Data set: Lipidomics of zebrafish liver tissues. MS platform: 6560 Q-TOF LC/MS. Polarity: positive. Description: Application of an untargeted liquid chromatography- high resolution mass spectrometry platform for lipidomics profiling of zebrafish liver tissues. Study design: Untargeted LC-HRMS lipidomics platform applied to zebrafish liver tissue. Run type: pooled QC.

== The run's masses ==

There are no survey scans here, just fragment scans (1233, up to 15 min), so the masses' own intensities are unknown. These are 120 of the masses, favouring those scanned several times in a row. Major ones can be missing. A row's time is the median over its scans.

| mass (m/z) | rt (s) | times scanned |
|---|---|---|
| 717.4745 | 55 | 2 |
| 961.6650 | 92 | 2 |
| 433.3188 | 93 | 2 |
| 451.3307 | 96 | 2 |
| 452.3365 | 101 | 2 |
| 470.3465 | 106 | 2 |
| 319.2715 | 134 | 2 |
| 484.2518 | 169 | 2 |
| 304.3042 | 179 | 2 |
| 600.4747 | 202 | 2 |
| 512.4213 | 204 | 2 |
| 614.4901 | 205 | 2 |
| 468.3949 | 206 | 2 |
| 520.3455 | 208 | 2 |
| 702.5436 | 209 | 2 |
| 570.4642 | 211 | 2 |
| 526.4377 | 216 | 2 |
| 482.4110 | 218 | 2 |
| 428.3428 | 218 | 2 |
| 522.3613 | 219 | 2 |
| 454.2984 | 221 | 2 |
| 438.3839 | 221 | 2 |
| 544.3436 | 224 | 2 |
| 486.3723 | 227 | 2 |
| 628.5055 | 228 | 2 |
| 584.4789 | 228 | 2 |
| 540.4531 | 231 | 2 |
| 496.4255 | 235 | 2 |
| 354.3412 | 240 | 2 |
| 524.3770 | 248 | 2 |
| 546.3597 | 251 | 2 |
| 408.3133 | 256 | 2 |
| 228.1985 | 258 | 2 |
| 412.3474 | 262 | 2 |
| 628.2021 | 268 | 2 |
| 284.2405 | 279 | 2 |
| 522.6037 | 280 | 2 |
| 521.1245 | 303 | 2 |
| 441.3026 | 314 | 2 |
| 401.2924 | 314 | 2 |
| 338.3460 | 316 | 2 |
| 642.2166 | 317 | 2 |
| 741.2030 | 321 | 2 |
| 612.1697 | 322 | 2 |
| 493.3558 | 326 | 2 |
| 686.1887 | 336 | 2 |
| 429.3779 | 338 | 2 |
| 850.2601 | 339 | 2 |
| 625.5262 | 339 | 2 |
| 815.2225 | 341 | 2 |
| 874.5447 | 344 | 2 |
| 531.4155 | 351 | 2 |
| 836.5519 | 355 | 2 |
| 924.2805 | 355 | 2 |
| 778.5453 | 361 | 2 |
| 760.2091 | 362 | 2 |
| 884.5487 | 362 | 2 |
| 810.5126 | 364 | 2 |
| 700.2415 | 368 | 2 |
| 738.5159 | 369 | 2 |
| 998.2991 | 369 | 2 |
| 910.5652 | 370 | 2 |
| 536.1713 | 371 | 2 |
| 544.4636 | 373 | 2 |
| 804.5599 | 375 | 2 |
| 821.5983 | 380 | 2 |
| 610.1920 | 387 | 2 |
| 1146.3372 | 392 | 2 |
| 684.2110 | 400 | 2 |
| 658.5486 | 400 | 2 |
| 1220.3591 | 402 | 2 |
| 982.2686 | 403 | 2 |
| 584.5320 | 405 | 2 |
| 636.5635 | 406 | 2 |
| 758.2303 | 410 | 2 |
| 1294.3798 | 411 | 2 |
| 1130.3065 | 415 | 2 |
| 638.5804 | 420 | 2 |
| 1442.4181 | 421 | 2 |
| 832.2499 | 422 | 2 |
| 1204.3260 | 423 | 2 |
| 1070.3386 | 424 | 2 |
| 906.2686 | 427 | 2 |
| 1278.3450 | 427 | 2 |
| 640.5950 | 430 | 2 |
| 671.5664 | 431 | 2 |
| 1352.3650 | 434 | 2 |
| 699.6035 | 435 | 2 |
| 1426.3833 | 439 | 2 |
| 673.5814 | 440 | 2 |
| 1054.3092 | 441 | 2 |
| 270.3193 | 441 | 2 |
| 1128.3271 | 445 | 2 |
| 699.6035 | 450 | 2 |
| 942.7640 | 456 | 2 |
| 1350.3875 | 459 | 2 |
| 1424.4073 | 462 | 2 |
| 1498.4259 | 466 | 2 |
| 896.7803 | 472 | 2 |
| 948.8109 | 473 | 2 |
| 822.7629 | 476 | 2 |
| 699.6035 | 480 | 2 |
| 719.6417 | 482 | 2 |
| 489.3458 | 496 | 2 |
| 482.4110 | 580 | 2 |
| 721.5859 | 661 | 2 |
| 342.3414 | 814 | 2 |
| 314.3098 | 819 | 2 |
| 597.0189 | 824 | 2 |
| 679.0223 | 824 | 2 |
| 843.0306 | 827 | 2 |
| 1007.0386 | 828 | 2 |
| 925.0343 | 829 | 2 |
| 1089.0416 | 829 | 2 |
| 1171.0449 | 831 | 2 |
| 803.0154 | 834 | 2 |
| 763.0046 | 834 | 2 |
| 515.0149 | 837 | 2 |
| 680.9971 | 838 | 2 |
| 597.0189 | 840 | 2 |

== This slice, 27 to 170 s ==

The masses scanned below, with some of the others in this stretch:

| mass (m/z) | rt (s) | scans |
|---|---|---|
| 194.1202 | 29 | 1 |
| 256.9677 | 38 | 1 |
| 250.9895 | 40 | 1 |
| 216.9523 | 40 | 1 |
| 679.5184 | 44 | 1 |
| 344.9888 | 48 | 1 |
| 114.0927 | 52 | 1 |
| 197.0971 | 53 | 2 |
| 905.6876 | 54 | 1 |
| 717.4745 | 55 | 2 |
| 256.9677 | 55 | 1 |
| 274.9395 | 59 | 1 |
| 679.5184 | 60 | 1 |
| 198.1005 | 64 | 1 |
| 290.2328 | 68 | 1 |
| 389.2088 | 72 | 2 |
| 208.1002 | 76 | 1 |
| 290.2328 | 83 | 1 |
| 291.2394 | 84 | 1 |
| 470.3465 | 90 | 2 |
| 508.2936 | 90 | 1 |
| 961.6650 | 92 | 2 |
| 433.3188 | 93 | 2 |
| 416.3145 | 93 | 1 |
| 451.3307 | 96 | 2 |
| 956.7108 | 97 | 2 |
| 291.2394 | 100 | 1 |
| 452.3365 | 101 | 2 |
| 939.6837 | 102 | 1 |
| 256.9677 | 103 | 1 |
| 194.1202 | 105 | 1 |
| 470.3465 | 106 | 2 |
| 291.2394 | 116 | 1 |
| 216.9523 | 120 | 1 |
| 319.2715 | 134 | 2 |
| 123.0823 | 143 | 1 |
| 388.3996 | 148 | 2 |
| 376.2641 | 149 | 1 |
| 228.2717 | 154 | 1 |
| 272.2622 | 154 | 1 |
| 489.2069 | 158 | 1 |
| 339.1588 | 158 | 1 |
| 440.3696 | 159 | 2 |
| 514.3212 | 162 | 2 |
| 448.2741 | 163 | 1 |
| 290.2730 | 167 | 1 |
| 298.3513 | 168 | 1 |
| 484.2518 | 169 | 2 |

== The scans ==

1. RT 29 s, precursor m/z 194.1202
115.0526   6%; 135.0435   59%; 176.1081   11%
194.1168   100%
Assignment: Ion formula probably C11H16NO2+.
Peaks:
  135.0435 C8H7O2+
  194.1168 C11H16NO2+ (precursor)

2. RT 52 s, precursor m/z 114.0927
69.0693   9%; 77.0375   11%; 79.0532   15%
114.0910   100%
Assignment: Composition C6H12NO+; not identified further. This scan alone may not settle the call.
Peaks:
  69.0693 C5H9+
  79.0532 C6H7+
  114.0910 C6H12NO+ (precursor)

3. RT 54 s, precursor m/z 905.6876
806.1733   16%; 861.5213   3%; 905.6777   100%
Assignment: Ion formula probably C48H89N8O8+. Another ion of the same compound would help confirm this.

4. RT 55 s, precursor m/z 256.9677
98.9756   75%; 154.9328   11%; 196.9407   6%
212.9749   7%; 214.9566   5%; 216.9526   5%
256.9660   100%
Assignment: Likely inorganic or metal-containing ion.

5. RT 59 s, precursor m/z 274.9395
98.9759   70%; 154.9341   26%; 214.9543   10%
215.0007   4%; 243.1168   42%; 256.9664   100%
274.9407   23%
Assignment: Likely inorganic or metal-containing ion.

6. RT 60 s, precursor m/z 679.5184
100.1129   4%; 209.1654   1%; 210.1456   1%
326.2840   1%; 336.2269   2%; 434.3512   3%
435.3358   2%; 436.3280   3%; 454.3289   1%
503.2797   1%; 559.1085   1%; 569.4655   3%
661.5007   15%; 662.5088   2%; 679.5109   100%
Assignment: Tentatively O=C1CCCCC(=O)NCCCCCCNC(=O)CCCCC(=O)NCCCCCCNC(=O)CCCCC(=O)NCCCCCCN1 (C36H66N6O6, [M+H]+). This scan alone may not settle the call.
Peaks:
  100.1129 C6H14N+
  209.1654 C12H21N2O+
  210.1456 C7H20N3O4+
  326.2840 C23H36N+
  336.2269 C18H30N3O3+
  434.3512 C24H44N5O2+
  435.3358 C26H45NO4+•
  436.3280 C23H42N5O3+
  454.3289 C24H44N3O5+
  661.5007 C36H65N6O5+
  662.5088 C36H66N6O5+•
  679.5109 C36H67N6O6+ (precursor)
Structure candidates for C36H66N6O6 [M+H]+, most likely first:
  O=C1CCCCC(=O)NCCCCCCNC(=O)CCCCC(=O)NCCCCCCNC(=O)CCCCC(=O)NCCCCCCN1, p=0.59
  none of these, p=0.41

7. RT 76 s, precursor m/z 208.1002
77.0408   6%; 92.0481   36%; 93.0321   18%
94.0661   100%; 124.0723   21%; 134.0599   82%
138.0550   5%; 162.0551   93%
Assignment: Tentatively ethyl 3-acetamidobenzoate, CCOC(=O)c1cccc(NC(C)=O)c1 (C11H13NO3, [M+H]+). Likely class: Benzene and substituted derivatives.
Peaks:
  94.0661 C6H8N+
  134.0599 C8H8NO+
  138.0550 C7H8NO2+
  162.0551 C9H8NO2+
Structure candidates for C11H13NO3 [M+H]+, most likely first:
  ethyl 3-acetamidobenzoate, CCOC(=O)c1cccc(NC(C)=O)c1, p=0.61
  none of these, p=0.39

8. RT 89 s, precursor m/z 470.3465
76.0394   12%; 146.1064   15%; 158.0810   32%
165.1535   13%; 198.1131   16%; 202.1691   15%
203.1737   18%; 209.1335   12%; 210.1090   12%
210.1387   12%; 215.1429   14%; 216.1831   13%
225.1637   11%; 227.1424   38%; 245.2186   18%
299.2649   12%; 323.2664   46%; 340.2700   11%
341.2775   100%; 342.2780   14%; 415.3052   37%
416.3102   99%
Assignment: Precursor loses 3 H2O to 416.3102. Low-mass fragments fit 76.0394 C2H6NO2+. No formula scored well. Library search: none.

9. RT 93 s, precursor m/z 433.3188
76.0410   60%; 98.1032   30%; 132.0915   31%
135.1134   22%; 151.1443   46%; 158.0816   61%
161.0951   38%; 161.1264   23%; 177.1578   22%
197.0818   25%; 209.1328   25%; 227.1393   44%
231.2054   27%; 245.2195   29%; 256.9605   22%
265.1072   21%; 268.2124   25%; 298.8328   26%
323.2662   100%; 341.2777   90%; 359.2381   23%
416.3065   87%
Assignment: Low-mass fragments fit 158.0816 C7H12NO3+. No formula scored well. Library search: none.

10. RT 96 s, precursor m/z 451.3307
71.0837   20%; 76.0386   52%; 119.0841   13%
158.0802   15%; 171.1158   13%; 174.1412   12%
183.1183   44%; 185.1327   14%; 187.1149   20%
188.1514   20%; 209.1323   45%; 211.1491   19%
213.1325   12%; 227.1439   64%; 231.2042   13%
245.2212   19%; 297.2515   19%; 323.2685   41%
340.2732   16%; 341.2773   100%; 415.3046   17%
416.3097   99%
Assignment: Precursor loses 2 H2O to 415.3046. Low-mass fragments fit 76.0386 C2H6NO2+. No formula scored well. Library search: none.

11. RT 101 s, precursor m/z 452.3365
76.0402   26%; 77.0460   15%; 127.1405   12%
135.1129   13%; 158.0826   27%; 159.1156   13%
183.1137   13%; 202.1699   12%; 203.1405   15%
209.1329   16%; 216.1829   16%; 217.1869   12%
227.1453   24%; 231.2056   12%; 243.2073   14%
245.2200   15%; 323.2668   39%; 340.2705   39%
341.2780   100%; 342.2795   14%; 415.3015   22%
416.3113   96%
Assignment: Precursor loses 2 H2O to 416.3113. Low-mass fragments fit 76.0402 C2H6NO2+. No formula scored well. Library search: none.

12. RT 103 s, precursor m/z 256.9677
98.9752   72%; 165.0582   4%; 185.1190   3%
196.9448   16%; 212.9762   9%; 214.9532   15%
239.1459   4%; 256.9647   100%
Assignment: Likely inorganic or metal-containing ion.

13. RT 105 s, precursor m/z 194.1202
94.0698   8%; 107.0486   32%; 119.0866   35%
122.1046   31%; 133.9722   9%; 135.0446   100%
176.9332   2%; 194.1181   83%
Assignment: Ion formula probably C11H16NO2+.
Peaks:
  107.0486 C7H7O+
  135.0446 C8H7O2+
  194.1181 C11H16NO2+ (precursor)

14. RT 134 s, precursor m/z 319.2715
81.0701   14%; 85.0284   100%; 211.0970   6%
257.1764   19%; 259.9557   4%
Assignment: Low-mass fragments fit 85.0284 C4H5O2+, 81.0701 C6H9+. No formula scored well. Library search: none.

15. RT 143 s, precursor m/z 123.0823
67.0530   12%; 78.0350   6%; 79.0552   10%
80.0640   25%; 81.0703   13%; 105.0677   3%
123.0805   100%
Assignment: Composition C8H11O+; not identified further. This scan alone may not settle the call.

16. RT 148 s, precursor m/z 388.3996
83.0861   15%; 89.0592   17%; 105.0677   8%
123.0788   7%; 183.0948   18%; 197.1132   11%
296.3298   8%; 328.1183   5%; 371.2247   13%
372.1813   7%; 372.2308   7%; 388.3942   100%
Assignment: Ion formula probably C27H50N+. This scan alone may not settle the call.

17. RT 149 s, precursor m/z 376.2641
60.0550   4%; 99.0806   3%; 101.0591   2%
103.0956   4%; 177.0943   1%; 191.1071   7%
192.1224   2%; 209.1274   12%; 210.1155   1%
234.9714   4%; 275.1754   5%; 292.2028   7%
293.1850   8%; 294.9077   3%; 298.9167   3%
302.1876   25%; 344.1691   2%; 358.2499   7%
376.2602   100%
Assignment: Tentatively CC(C)(C)C(=O)Nc1cc(NC(=O)C(C)(C)C)cc(NC(=O)C(C)(C)C)c1 (C21H33N3O3, [M+H]+).
Peaks:
  99.0806 C6H11O+
  101.0591 C5H9O2+
  191.1071 C12H15O2+
  209.1274 C11H17N2O2+
  275.1754 C16H23N2O2+
  292.2028 C16H26N3O2+
  293.1850 C16H25N2O3+
  358.2499 C21H32N3O2+
  376.2602 C21H34N3O3+ (precursor)
Structure candidates for C21H33N3O3 [M+H]+, most likely first:
  CC(C)(C)C(=O)Nc1cc(NC(=O)C(C)(C)C)cc(NC(=O)C(C)(C)C)c1, p=0.62
  N-[3,5-bis(2-methylbutanoylamino)phenyl]-2-methylbutanamide, CCC(C)C(=O)Nc1cc(NC(=O)C(C)CC)cc(NC(=O)C(C)CC)c1, p=0.04
  none of these, p=0.34

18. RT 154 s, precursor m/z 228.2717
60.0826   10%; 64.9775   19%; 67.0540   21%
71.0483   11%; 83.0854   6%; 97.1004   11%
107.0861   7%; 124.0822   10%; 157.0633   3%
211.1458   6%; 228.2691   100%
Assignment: Ion formula probably C15H34N+. This scan alone may not settle the call.

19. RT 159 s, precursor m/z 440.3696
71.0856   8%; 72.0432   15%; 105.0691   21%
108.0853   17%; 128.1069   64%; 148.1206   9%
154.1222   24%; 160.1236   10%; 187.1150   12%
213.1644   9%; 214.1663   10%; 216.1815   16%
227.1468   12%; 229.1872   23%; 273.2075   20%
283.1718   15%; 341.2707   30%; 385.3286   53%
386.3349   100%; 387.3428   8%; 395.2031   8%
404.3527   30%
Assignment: Precursor loses 3 H2O to 386.3349. Low-mass fragments fit 105.0691 C8H9+, 71.0856 C5H11+. No formula scored well. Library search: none.

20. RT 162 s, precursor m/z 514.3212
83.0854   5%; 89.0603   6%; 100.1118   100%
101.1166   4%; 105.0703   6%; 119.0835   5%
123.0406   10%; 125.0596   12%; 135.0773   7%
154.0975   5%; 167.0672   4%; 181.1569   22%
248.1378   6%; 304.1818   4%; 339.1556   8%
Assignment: Ion formula probably C30H44NO6+. This scan alone may not settle the call.
Peaks:
  83.0854 C6H11+
  100.1118 C6H14N+
  105.0703 C8H9+
  125.0596 C7H9O2+

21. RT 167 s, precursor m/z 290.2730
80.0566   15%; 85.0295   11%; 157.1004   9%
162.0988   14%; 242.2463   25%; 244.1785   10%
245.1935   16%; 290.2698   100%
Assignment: Ion formula probably C16H36NO3+. This scan alone may not settle the call.

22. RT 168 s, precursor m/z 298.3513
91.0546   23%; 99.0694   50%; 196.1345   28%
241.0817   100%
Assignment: Ion formula probably C20H44N+. This scan alone may not settle the call.

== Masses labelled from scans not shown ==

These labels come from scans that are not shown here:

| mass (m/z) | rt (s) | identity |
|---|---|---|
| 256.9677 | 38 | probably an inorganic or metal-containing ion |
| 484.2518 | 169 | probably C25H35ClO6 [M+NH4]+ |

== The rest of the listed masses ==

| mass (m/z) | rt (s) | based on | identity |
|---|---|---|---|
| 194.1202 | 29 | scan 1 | tentatively C11H16NO2+ |
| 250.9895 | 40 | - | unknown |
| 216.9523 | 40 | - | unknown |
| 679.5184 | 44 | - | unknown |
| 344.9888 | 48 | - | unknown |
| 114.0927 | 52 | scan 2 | probably C6H12NO+ |
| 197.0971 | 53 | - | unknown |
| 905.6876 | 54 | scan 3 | tentatively C48H89N8O8+ |
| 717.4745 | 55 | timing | probably [M+K]+ of the molecule that gives 679.5184 (C36H66N6O6), usually a lab contaminant |
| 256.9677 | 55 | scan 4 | probably an inorganic or metal-containing ion |
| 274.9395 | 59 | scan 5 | probably an inorganic or metal-containing ion |
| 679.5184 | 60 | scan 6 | tentatively O=C1CCCCC(=O)NCCCCCCNC(=O)CCCCC(=O)NCCCCCCNC(=O)CCCCC(=O)NCCCCCCN1, C36H66N6O6 [M+H]+, usually a lab contaminant |
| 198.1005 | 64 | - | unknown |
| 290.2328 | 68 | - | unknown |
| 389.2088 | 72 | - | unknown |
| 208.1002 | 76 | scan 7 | tentatively ethyl 3-acetamidobenzoate, C11H13NO3 [M+H]+ |
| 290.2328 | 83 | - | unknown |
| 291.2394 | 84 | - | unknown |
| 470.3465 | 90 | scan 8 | unknown |
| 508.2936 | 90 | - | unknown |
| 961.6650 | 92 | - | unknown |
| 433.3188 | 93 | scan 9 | unknown |
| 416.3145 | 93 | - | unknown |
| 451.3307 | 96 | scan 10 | unknown |
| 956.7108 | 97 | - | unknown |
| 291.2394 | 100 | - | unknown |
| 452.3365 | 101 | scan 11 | unknown |
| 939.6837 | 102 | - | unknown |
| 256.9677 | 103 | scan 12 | probably an inorganic or metal-containing ion |
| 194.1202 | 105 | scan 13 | tentatively C11H16NO2+ |
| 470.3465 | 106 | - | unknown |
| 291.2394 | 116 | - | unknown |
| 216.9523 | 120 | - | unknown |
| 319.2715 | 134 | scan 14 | unknown |
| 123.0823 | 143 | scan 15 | probably C8H11O+ |
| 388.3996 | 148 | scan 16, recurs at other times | tentatively C27H50N+ (perhaps background, or a peak's tail) |
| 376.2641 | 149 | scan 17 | tentatively CC(C)(C)C(=O)Nc1cc(NC(=O)C(C)(C)C)cc(NC(=O)C(C)(C)C)c1, C21H33N3O3 [M+H]+, usually a lab contaminant |
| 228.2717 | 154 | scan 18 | tentatively C15H34N+ |
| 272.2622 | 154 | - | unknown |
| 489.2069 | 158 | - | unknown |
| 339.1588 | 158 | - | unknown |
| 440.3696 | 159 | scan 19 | unknown |
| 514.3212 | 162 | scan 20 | tentatively C30H44NO6+ |
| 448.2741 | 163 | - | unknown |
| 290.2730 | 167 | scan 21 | tentatively C16H36NO3+ |
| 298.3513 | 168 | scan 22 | tentatively C20H44N+ |

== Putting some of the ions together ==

- At 60 s, 2 masses probably come from one molecule, tentatively O=C1CCCCC(=O)NCCCCCCNC(=O)CCCCC(=O)NCCCCCCNC(=O)CCCCC(=O)NCCCCCCN1 (C36H66N6O6), usually a lab contaminant: 679.5184 [M+H]+ and 717.4745 [M+K]+.